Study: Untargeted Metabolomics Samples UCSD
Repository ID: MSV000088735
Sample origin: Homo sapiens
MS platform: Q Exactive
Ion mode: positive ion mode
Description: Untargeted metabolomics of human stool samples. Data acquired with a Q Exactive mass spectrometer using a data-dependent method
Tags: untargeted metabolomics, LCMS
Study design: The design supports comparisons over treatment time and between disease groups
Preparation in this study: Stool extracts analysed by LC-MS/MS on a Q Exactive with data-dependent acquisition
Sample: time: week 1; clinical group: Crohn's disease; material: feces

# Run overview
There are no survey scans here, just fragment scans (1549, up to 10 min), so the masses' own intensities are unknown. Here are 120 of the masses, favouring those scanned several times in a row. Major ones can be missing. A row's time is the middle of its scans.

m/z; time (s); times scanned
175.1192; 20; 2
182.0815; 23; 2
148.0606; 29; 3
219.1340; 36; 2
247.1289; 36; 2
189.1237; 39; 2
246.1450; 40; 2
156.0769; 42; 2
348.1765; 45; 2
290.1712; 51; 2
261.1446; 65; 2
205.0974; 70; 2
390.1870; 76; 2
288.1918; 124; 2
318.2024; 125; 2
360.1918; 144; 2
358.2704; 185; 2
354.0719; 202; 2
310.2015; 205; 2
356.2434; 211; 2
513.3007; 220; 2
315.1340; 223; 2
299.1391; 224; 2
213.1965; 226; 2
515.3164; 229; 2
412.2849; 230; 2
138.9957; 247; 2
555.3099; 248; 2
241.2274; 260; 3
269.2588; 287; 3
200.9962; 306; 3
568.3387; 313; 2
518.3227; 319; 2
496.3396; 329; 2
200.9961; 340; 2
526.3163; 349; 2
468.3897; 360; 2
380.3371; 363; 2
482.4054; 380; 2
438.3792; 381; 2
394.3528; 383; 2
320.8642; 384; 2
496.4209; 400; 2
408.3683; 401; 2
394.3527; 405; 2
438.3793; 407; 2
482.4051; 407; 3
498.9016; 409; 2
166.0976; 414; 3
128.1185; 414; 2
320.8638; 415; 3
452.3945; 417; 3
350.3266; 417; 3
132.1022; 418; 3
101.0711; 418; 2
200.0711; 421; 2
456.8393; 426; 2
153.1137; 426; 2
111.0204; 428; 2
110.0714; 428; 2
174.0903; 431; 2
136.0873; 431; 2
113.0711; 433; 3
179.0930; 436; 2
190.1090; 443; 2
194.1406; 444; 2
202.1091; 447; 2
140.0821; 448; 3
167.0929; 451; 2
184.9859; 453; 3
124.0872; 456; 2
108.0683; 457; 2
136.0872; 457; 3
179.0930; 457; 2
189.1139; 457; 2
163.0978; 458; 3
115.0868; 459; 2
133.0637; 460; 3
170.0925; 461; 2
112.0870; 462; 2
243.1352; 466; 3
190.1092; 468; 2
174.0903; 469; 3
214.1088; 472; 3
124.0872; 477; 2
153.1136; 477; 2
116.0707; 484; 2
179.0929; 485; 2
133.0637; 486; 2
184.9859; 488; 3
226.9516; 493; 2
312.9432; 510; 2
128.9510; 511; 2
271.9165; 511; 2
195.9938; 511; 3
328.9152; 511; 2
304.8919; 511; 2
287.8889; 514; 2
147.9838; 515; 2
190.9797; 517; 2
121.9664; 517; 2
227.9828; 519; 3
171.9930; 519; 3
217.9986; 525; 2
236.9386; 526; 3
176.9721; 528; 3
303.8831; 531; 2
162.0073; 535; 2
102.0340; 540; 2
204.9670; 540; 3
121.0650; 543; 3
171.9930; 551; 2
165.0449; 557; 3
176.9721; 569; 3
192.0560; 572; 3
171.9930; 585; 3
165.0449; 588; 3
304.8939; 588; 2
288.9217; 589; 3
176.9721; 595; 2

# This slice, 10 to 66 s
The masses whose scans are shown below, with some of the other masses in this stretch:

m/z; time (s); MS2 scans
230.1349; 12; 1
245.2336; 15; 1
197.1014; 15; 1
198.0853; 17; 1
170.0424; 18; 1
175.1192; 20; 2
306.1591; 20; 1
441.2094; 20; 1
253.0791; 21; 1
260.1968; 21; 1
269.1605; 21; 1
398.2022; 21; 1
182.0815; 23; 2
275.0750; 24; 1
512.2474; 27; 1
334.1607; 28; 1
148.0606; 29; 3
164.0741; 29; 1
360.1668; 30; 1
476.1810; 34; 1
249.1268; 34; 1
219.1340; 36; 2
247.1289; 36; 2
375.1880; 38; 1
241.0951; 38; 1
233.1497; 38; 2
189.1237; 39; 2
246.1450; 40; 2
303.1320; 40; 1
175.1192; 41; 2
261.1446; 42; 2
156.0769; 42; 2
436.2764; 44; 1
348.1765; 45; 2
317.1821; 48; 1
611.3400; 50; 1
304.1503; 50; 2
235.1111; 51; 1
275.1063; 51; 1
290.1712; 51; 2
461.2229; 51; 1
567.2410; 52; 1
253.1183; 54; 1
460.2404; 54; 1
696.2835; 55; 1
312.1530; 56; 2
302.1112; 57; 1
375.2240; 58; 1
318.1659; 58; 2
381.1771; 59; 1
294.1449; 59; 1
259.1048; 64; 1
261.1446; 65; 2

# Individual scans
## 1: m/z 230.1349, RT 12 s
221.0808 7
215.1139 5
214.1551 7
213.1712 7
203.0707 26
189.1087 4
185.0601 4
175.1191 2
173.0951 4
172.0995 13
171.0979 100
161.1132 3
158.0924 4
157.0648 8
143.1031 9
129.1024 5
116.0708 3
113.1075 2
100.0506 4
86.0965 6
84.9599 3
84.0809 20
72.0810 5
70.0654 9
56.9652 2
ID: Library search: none. No confident formula. Small ions: 86.0965 C5H12N+.

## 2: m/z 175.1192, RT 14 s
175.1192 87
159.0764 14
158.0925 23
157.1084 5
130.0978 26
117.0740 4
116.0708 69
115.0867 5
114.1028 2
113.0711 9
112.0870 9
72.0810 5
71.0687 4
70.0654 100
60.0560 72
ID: Neutral formula C6H14N4O2 ([M+H]+); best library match Arginine, SMILES N=C(N)NCCCC(N)C(=O)O. (Carboxylic acids and derivatives).
Peak assignments:
  175.1192 C6H15N4O2+ (precursor)
  158.0925 C6H12N3O2+ (NH3 lost)
  157.1084 C6H13N4O+ (H2O lost)
  130.0978 C5H12N3O+ (CH3NO lost)
  116.0708 C5H10NO2+ from *CCCC(N)C(=O)O
  115.0867 C5H11N2O+ (CH4N2O lost)
  114.1028 C5H12N3+ (CH3NO2 lost)
  113.0711 C5H9N2O+ (CH6N2O lost)
  112.0870 C5H10N3+ (CH5NO2 lost)
  72.0810 C4H10N+
  70.0654 C4H8N+

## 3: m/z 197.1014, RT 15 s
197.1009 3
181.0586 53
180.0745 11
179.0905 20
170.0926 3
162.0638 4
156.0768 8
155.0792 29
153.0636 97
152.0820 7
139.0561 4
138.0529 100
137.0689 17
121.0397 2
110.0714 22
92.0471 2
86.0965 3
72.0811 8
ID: Appears at about the same time as scan 2, and together they fit one molecule, C6H14N4O2, as [M+H]+ there and [M+Na]+ here. That would make the ion C6H14N4NaO2+.
Ranked candidates for C6H14N4O2 [M+Na]+:
  Arginine, NC(N)=NCCCC(N)C(=O)O, p=0.13
  none of these, p=0.87
Peak assignments:
  197.1009 C6H14N4NaO2+ (precursor)
  180.0745 C6H11N3NaO2+ (NH3 lost)
  179.0905 C6H12N4NaO+ (H2O lost)
  156.0768 C6H10N3O2+
  155.0792 C5H12N2NaO2+ (CH2N2 lost)
  153.0636 C5H10N2NaO2+ (CH4N2 lost)
  138.0529 C5H9NNaO2+ (CH5N3 lost)
  137.0689 C5H10N2NaO+ (CH4N2O lost)
  110.0714 C5H8N3+
  72.0811 C4H10N+

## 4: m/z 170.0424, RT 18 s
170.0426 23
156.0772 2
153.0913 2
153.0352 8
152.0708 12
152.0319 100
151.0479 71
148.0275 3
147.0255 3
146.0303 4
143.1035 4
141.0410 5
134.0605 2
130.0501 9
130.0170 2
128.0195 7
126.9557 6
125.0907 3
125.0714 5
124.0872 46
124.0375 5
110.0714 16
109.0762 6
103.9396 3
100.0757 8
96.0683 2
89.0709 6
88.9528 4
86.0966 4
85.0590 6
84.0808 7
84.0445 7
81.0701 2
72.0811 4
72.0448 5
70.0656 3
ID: Tentatively glutamic acid, NC(CCC(=O)O)C(=O)O (C5H9NO4, [M+Na]+).

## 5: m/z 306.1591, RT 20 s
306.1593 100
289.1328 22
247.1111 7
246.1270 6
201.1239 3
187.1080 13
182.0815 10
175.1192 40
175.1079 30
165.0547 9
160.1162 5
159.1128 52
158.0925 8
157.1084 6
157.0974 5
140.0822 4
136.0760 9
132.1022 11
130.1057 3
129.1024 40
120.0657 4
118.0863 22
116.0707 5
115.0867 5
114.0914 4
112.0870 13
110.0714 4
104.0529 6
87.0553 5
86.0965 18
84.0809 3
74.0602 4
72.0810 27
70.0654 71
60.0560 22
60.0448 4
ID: Best ion formula, uncertain: C11H24N5O3S+. (p = 0.74).
Ranked candidates for C11H23N5O3S [M+H]+:
  Arginylmethionine, CSCCC(NC(=O)C(N)CCCNC(=N)N)C(=O)O, p=0.41
  methionylarginine, CSCCC(N)C(=O)NC(CCCNC(=N)N)C(=O)O, p=0.05
  none of these, p=0.54
Peak assignments:
  306.1593 C11H24N5O3S+ (precursor)
  289.1328 C11H21N4O3S+ (NH3 lost)
  247.1111 C10H19N2O3S+ (CH5N3 lost)
  246.1270 C10H20N3O2S+ (CH4N2O lost)
  201.1239 C9H17N2O3+
  187.1080 C8H15N2O3+
  182.0815 C9H12NO3+
  175.1192 C6H15N4O2+
  175.1079 C7H15N2O3+
  159.1128 C7H15N2O2+
  158.0925 C6H12N3O2+
  157.1084 C6H13N4O+
  157.0974 C7H13N2O2+
  140.0822 C6H10N3O+
  136.0760 C8H10NO+
  132.1022 C6H14NO2+
  129.1024 C6H13N2O+
  120.0657 C4H10NO3+
  118.0863 C5H12NO2+
  116.0707 C5H10NO2+
  115.0867 C5H11N2O+
  112.0870 C5H10N3+
  110.0714 C5H8N3+
  104.0529 C4H10NS+
  87.0553 C3H7N2O+
  86.0965 C5H12N+
  84.0809 C5H10N+
  74.0602 C3H8NO+
  72.0810 C4H10N+
  70.0654 C4H8N+
  60.0448 C2H6NO+

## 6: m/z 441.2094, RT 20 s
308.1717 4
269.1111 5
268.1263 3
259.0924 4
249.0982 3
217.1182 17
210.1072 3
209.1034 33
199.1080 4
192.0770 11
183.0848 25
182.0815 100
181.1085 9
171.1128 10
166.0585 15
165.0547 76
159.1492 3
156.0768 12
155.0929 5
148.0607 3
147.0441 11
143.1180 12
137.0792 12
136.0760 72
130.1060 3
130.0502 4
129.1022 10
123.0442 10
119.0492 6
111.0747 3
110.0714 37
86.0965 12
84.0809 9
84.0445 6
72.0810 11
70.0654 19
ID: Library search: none. Ranked ion formulas (unconfirmed): C18H29N6O7+ 0.32. Small ions: 171.1128 C8H15N2O2+, 156.0768 C6H10N3O2+, 143.1180 C7H15N2O+, 136.0760 C8H10NO+, 129.1022 C6H13N2O+, 123.0442 C7H7O2+, 110.0714 C5H8N3+, 86.0965 C5H12N+, 84.0809 C5H10N+, 84.0445 C4H6NO+, 72.0810 C4H10N+, 70.0654 C4H8N+. Possible markers: 136.0760 (tyrosine immonium), 110.0714 (histidine immonium), 70.0654 (proline immonium).

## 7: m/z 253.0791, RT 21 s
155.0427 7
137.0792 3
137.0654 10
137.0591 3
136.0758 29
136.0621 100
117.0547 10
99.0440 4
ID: Best ion formula, uncertain: C9H14N2NaO5+. This ion alone may not settle the call.

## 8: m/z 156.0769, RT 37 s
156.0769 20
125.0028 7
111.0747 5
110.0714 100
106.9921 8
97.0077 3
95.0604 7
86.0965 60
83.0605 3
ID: [M+H]+ of C6H9N3O2, probably histidine, NC(Cc1c[nH]cn1)C(=O)O. (p = 0.88). Likely class: Carboxylic acids and derivatives. A better scan would help confirm this.
Ranked candidates for C6H9N3O2 [M+H]+:
  histidine, NC(Cc1c[nH]cn1)C(=O)O, p=0.88
  none of these, p=0.12
Peak assignments:
  156.0769 C6H10N3O2+ (precursor)
  110.0714 C5H8N3+ histidine immonium
  95.0604 C5H7N2+ (CH3NO2 lost)

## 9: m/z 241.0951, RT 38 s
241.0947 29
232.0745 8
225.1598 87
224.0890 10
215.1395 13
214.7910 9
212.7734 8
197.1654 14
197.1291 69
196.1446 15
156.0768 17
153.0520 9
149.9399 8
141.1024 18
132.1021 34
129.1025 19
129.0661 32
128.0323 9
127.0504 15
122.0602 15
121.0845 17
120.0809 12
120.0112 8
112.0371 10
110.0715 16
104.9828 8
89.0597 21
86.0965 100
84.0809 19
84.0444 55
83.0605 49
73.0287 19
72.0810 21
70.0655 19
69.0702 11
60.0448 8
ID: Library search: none. No confident formula. Small ions: 156.0768 C6H10N3O2+, 141.1024 C7H13N2O+, 132.1021 C6H14NO2+, 129.1025 C6H13N2O+, 129.0661 C5H9N2O2+, 127.0504 C5H7N2O2+, 122.0602 C7H8NO+, 120.0809 C8H10N+, 110.0715 C5H8N3+, 89.0597 C4H9O2+, 86.0965 C5H12N+, 84.0809 C5H10N+, 84.0444 C4H6NO+, 83.0605 C4H7N2+, 73.0287 C3H5O2+, 72.0810 C4H10N+, 70.0655 C4H8N+, 69.0702 C5H9+, 60.0448 C2H6NO+. Possible markers: 110.0715 (histidine immonium), 89.0597 (polyethylene glycol unit), 86.0965 (leucine or isoleucine immonium).

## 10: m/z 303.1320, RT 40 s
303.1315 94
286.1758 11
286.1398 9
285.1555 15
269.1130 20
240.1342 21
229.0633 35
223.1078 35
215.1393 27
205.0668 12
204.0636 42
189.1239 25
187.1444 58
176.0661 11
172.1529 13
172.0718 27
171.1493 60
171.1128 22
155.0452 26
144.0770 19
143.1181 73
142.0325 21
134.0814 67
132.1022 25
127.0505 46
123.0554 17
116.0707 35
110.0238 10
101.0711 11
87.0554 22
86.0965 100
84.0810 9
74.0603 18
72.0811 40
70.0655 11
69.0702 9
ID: [M+Na]+ of C14H20N2O4; probably Tyrosyl-Valine, CC(C)C(NC(=O)C(N)Cc1ccc(O)cc1)C(=O)O or a near isomer. This ion alone may not settle the call. (p = 0.80).
Peak assignments:
  303.1315 C14H20N2NaO4+ (precursor)
  223.1078 C11H15N2O3+ (C3H5NaO lost)
  215.1393 C10H19N2O3+ (C4HNaO lost)
  204.0636 C9H11NNaO3+ (C5H9NO lost)
  189.1239 C8H17N2O3+
  171.1128 C8H15N2O2+
  155.0452 C6H7N2O3+
  143.1181 C7H15N2O+
  134.0814 C5H12NO3+
  132.1022 C6H14NO2+
  127.0505 C5H7N2O2+
  123.0554 C6H7N2O+
  116.0707 C5H10NO2+
  110.0238 C5H4NO2+
  101.0711 C4H9N2O+
  87.0554 C3H7N2O+
  86.0965 C5H12N+
  84.0810 C5H10N+
  74.0603 C3H8NO+
  72.0811 C4H10N+
  70.0655 C4H8N+
  69.0702 C5H9+

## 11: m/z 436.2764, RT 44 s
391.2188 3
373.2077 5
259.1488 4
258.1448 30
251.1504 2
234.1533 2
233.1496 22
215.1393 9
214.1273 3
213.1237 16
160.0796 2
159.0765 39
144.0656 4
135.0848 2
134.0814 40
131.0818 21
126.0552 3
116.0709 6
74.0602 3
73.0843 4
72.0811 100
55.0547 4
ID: Best ion formula, uncertain: C18H38N5O7+. This ion alone may not settle the call. (p = 0.65).
Peak assignments:
  373.2077 C16H29N4O6+
  258.1448 C11H20N3O4+
  233.1496 C10H21N2O4+
  215.1393 C10H19N2O3+
  213.1237 C10H17N2O3+
  159.0765 C6H11N2O3+
  134.0814 C5H12NO3+
  131.0818 C5H11N2O2+
  116.0709 C5H10NO2+
  72.0811 C4H10N+

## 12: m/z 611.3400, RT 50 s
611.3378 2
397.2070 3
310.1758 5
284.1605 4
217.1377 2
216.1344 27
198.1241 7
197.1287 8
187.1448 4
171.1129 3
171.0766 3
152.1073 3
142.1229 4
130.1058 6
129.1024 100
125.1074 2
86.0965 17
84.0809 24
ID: [M+H]+ of C28H46N6O9; a weak lead is CC(C)CC(N)C(=O)NC(CCCCN)C(=O)NC(C(=O)NC(Cc1ccc(O)cc1)C(=O)NC(CO)C(=O)O)C(C)O or something close to it. (p = 0.52).
Peak assignments:
  611.3378 C28H47N6O9+ (precursor)
  310.1758 C15H24N3O4+
  216.1344 C9H18N3O3+
  198.1241 C9H16N3O2+
  197.1287 C10H17N2O2+
  187.1448 C9H19N2O2+
  142.1229 C8H16NO+
  129.1024 C6H13N2O+
  86.0965 C5H12N+
  84.0809 C5H10N+

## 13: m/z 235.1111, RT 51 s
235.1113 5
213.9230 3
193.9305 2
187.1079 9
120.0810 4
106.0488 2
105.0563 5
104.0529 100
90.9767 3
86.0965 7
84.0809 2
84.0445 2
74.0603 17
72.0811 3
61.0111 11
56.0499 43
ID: Likely formula C9H18N2O3S ([M+H]+, ion C9H19N2O3S+). (p = 0.87). Likely class: Carboxylic acids and derivatives.
Peak assignments:
  235.1113 C9H19N2O3S+ (precursor)
  187.1079 C8H15N2O3+ (CH4S lost)
  104.0529 C4H10NS+
  86.0965 C5H12N+
  74.0603 C3H8NO+
  61.0111 C2H5S+
  56.0499 C3H6N+

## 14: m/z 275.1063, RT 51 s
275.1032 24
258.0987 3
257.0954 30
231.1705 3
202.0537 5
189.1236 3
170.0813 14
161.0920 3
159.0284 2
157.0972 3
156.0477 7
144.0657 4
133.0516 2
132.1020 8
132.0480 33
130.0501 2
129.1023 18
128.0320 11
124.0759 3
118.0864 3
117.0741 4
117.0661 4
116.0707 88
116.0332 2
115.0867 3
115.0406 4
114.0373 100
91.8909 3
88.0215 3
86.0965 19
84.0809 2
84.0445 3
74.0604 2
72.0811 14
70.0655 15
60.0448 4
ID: Likely formula C11H18N2O4S ([M+H]+, ion C11H19N2O4S+). (p = 0.75). Likely class: Carboxylic acids and derivatives.
Peak assignments:
  275.1032 C11H19N2O4S+ (precursor)
  257.0954 C11H17N2O3S+ (H2O lost)
  202.0537 C8H12NO3S+ (C3H7NO lost)
  170.0813 C8H12NO3+
  156.0477 C7H10NOS+
  132.1020 C6H14NO2+
  132.0480 C5H10NOS+
  129.1023 C6H13N2O+
  116.0707 C5H10NO2+
  114.0373 C5H8NS+
  86.0965 C5H12N+
  72.0811 C4H10N+
  70.0655 C4H8N+
  60.0448 C2H6NO+

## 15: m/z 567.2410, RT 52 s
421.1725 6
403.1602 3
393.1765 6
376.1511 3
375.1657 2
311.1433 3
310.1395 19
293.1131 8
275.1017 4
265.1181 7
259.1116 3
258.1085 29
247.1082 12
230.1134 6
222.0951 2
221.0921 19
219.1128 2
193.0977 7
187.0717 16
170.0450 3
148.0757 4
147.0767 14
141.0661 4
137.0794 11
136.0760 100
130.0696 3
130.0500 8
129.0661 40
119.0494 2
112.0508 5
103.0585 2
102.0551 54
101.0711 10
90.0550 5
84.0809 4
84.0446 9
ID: Likely formula C24H34N6O10 ([M+H]+, ion C24H35N6O10+). (p = 0.99). Likely class: Polypeptides.
Peak assignments:
  421.1725 C19H25N4O7+
  310.1395 C14H20N3O5+
  293.1131 C14H17N2O5+
  265.1181 C13H17N2O4+
  258.1085 C10H16N3O5+
  247.1082 C13H15N2O3+
  230.1134 C9H16N3O4+
  221.0921 C11H13N2O3+
  193.0977 C10H13N2O2+
  187.0717 C7H11N2O4+
  147.0767 C5H11N2O3+
  136.0760 C8H10NO+
  130.0500 C5H8NO3+
  129.0661 C5H9N2O2+
  112.0508 C4H6N3O+
  102.0551 C4H8NO2+
  101.0711 C4H9N2O+
  90.0550 C3H8NO2+
  84.0809 C5H10N+
  84.0446 C4H6NO+

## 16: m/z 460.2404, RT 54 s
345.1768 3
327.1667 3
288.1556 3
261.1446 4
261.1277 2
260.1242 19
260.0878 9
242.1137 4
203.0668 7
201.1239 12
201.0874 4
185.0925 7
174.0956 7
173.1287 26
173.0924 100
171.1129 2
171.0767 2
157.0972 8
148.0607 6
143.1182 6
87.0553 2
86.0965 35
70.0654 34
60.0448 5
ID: Likely formula C19H33N5O8 ([M+H]+, ion C19H34N5O8+). (p = 0.96). Likely class: Polypeptides.
Peak assignments:
  261.1446 C11H21N2O5+
  260.1242 C10H18N3O5+
  260.0878 C9H14N3O6+
  242.1137 C10H16N3O4+
  203.0668 C7H11N2O5+
  201.1239 C9H17N2O3+
  201.0874 C8H13N2O4+
  185.0925 C8H13N2O3+
  173.1287 C8H17N2O2+
  173.0924 C7H13N2O3+
  157.0972 C7H13N2O2+
  148.0607 C5H10NO4+
  143.1182 C7H15N2O+
  86.0965 C5H12N+
  70.0654 C4H8N+
  60.0448 C2H6NO+

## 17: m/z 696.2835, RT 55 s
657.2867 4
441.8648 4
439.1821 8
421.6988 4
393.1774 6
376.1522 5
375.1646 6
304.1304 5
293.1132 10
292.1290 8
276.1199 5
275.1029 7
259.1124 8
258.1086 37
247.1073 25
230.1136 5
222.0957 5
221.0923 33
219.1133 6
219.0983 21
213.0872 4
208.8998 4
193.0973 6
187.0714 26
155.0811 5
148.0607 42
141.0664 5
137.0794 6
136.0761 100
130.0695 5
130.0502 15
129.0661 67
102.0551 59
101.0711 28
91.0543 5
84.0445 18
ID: Likely formula C29H41N7O13 ([M+H]+, ion C29H42N7O13+). (p = 0.98). Likely class: Polypeptides.
Peak assignments:
  393.1774 C18H25N4O6+
  376.1522 C19H18N7O2+
  375.1646 C17H27O9+
  293.1132 C14H17N2O5+
  292.1290 C14H18N3O4+
  275.1029 C14H15N2O4+
  258.1086 C10H16N3O5+
  247.1073 C13H15N2O3+
  230.1136 C9H16N3O4+
  221.0923 C11H13N2O3+
  219.1133 C12H15N2O2+
  213.0872 C9H13N2O4+
  193.0973 C10H13N2O2+
  187.0714 C7H11N2O4+
  155.0811 C7H11N2O2+
  148.0607 C5H10NO4+
  141.0664 C6H9N2O2+
  136.0761 C8H10NO+
  130.0502 C5H8NO3+
  129.0661 C5H9N2O2+
  102.0551 C4H8NO2+
  101.0711 C4H9N2O+
  91.0543 C7H7+
  84.0445 C4H6NO+

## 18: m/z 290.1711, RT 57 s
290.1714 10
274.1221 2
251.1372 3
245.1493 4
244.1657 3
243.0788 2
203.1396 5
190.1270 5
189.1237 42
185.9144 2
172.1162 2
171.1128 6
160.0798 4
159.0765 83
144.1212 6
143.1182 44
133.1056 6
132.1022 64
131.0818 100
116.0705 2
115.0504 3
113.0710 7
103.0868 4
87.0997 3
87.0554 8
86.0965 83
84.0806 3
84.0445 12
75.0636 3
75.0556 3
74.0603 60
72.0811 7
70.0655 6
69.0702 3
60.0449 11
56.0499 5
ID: Likely formula C12H23N3O5 ([M+H]+, ion C12H24N3O5+). (p = 0.99). Likely class: Carboxylic acids and derivatives.
Ranked candidates for C12H23N3O5 [M+H]+:
  Thr-Gly-Leu, CC(C)CC(NC(=O)CNC(=O)C(N)C(C)O)C(=O)O, p=0.29
  Thr-Gly-Ile, CCC(C)C(NC(=O)CNC(=O)C(N)C(C)O)C(=O)O, p=0.13
  none of these, p=0.58
Peak assignments:
  290.1714 C12H24N3O5+ (precursor)
  245.1493 C11H21N2O4+ (CH3NO lost)
  203.1396 C9H19N2O3+ (C3H5NO2 lost)
  189.1237 C8H17N2O3+
  171.1128 C8H15N2O2+
  159.0765 C6H11N2O3+
  143.1182 C7H15N2O+
  132.1022 C6H14NO2+
  131.0818 C5H11N2O2+
  113.0710 C5H9N2O+
  87.0554 C3H7N2O+
  86.0965 C5H12N+
  84.0445 C4H6NO+
  74.0603 C3H8NO+
  72.0811 C4H10N+
  70.0655 C4H8N+
  60.0449 C2H6NO+
  56.0499 C3H6N+

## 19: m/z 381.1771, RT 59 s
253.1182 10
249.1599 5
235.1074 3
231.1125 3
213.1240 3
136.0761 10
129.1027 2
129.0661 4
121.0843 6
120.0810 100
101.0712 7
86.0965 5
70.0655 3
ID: Likely formula C17H24N4O6 ([M+H]+, ion C17H25N4O6+). (p = 0.90).
Ranked candidates for C17H24N4O6 [M+H]+:
  Gln-Phe-Ser, NC(=O)CCC(N)C(=O)NC(Cc1ccccc1)C(=O)NC(CO)C(=O)O, p=0.09
  CC(NC(=O)CN)C(=O)NC(Cc1ccccc1)C(=O)NC(CO)C(=O)O (in silico), p=0.04
  none of these, p=0.87
Peak assignments:
  253.1182 C12H17N2O4+
  249.1599 C14H21N2O2+
  136.0761 C8H10NO+
  120.0810 C8H10N+
  101.0712 C4H9N2O+
  86.0965 C5H12N+

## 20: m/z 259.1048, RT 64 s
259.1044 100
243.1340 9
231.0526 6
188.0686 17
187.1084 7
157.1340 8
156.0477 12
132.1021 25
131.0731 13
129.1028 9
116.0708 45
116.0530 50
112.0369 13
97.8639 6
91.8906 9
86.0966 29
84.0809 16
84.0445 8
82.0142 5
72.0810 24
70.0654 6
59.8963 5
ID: Likely formula C12H16N2O3 ([M+Na]+, ion C12H16N2NaO3+). (p = 0.91). Likely class: Carboxylic acids and derivatives. This ion alone may not settle the call.
Peak assignments:
  259.1044 C12H16N2NaO3+ (precursor)
  188.0686 C9H11NNaO2+ (C3H5NO lost)
  187.1084 C8H15N2O3+ (C4HNa lost)
  132.1021 C6H14NO2+
  131.0731 C9H9N+•
  129.1028 C6H13N2O+
  116.0708 C5H10NO2+
  112.0369 C3H7NNaO2+
  86.0966 C5H12N+
  84.0809 C5H10N+
  84.0445 C4H6NO+
  72.0810 C4H10N+
  70.0654 C4H8N+

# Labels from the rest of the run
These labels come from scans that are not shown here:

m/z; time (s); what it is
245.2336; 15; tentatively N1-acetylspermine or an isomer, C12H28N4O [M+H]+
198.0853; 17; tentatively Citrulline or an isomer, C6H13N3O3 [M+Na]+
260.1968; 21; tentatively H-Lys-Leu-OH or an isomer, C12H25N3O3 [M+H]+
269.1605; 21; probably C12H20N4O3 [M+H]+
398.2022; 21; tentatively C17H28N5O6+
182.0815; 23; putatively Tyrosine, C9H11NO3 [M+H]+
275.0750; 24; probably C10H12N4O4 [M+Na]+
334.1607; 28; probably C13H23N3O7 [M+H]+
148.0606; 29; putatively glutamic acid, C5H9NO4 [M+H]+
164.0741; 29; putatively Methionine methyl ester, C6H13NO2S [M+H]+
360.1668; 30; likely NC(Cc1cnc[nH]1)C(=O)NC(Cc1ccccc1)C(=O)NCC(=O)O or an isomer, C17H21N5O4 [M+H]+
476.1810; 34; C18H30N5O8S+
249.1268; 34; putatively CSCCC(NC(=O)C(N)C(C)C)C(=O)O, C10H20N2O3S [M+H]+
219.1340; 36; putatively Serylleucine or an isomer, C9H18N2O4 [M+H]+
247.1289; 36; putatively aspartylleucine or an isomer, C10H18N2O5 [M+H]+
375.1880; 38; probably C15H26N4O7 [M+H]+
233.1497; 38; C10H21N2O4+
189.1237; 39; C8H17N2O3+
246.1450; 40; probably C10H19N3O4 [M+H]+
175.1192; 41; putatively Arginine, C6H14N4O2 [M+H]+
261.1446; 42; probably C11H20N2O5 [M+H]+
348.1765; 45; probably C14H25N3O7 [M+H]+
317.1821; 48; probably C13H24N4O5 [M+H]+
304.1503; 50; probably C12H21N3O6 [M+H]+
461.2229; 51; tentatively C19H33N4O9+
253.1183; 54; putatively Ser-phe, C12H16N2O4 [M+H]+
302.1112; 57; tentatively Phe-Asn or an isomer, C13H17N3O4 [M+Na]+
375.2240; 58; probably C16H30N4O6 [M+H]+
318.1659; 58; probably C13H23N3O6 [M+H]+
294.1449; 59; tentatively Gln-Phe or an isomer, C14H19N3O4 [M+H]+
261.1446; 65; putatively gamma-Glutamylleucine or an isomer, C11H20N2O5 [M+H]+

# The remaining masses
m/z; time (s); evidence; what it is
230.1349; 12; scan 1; unlabelled
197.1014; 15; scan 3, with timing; probably [M+Na]+ of the molecule that gives 175.1192 (putatively Arginine)
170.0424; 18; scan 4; tentatively glutamic acid, C5H9NO4 [M+Na]+
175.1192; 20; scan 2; putatively Arginine, C6H14N4O2 [M+H]+
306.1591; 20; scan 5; tentatively C11H24N5O3S+
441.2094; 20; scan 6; unlabelled
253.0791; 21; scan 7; tentatively C9H14N2NaO5+
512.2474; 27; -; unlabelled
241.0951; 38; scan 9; unlabelled
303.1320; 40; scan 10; likely Tyrosyl-Valine or an isomer, C14H20N2O4 [M+Na]+
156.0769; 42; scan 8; likely histidine, C6H9N3O2 [M+H]+
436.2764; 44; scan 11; tentatively C18H38N5O7+
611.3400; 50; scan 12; tentatively CC(C)CC(N)C(=O)NC(CCCCN)C(=O)NC(C(=O)NC(Cc1ccc(O)cc1)C(=O)NC(CO)C(=O)O)C(C)O or an isomer, C28H46N6O9 [M+H]+
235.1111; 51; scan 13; probably C9H18N2O3S [M+H]+
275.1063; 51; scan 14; probably C11H18N2O4S [M+H]+
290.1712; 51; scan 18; probably C12H23N3O5 [M+H]+
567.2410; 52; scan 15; probably C24H34N6O10 [M+H]+
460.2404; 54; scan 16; probably C19H33N5O8 [M+H]+
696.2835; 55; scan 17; probably C29H41N7O13 [M+H]+
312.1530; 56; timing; probably [M+Na]+ of the molecule that gives 290.1712 (C12H23N3O5)
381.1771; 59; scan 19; probably C17H24N4O6 [M+H]+
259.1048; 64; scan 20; probably C12H16N2O3 [M+Na]+

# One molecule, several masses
- At 20 s, 2 masses probably come from one molecule, putatively Arginine (C6H14N4O2): 175.1192 [M+H]+ and 197.1014 [M+Na]+.
- At 51 s, 2 masses probably come from one molecule, C12H23N3O5: 290.1712 [M+H]+ and 312.1530 [M+Na]+.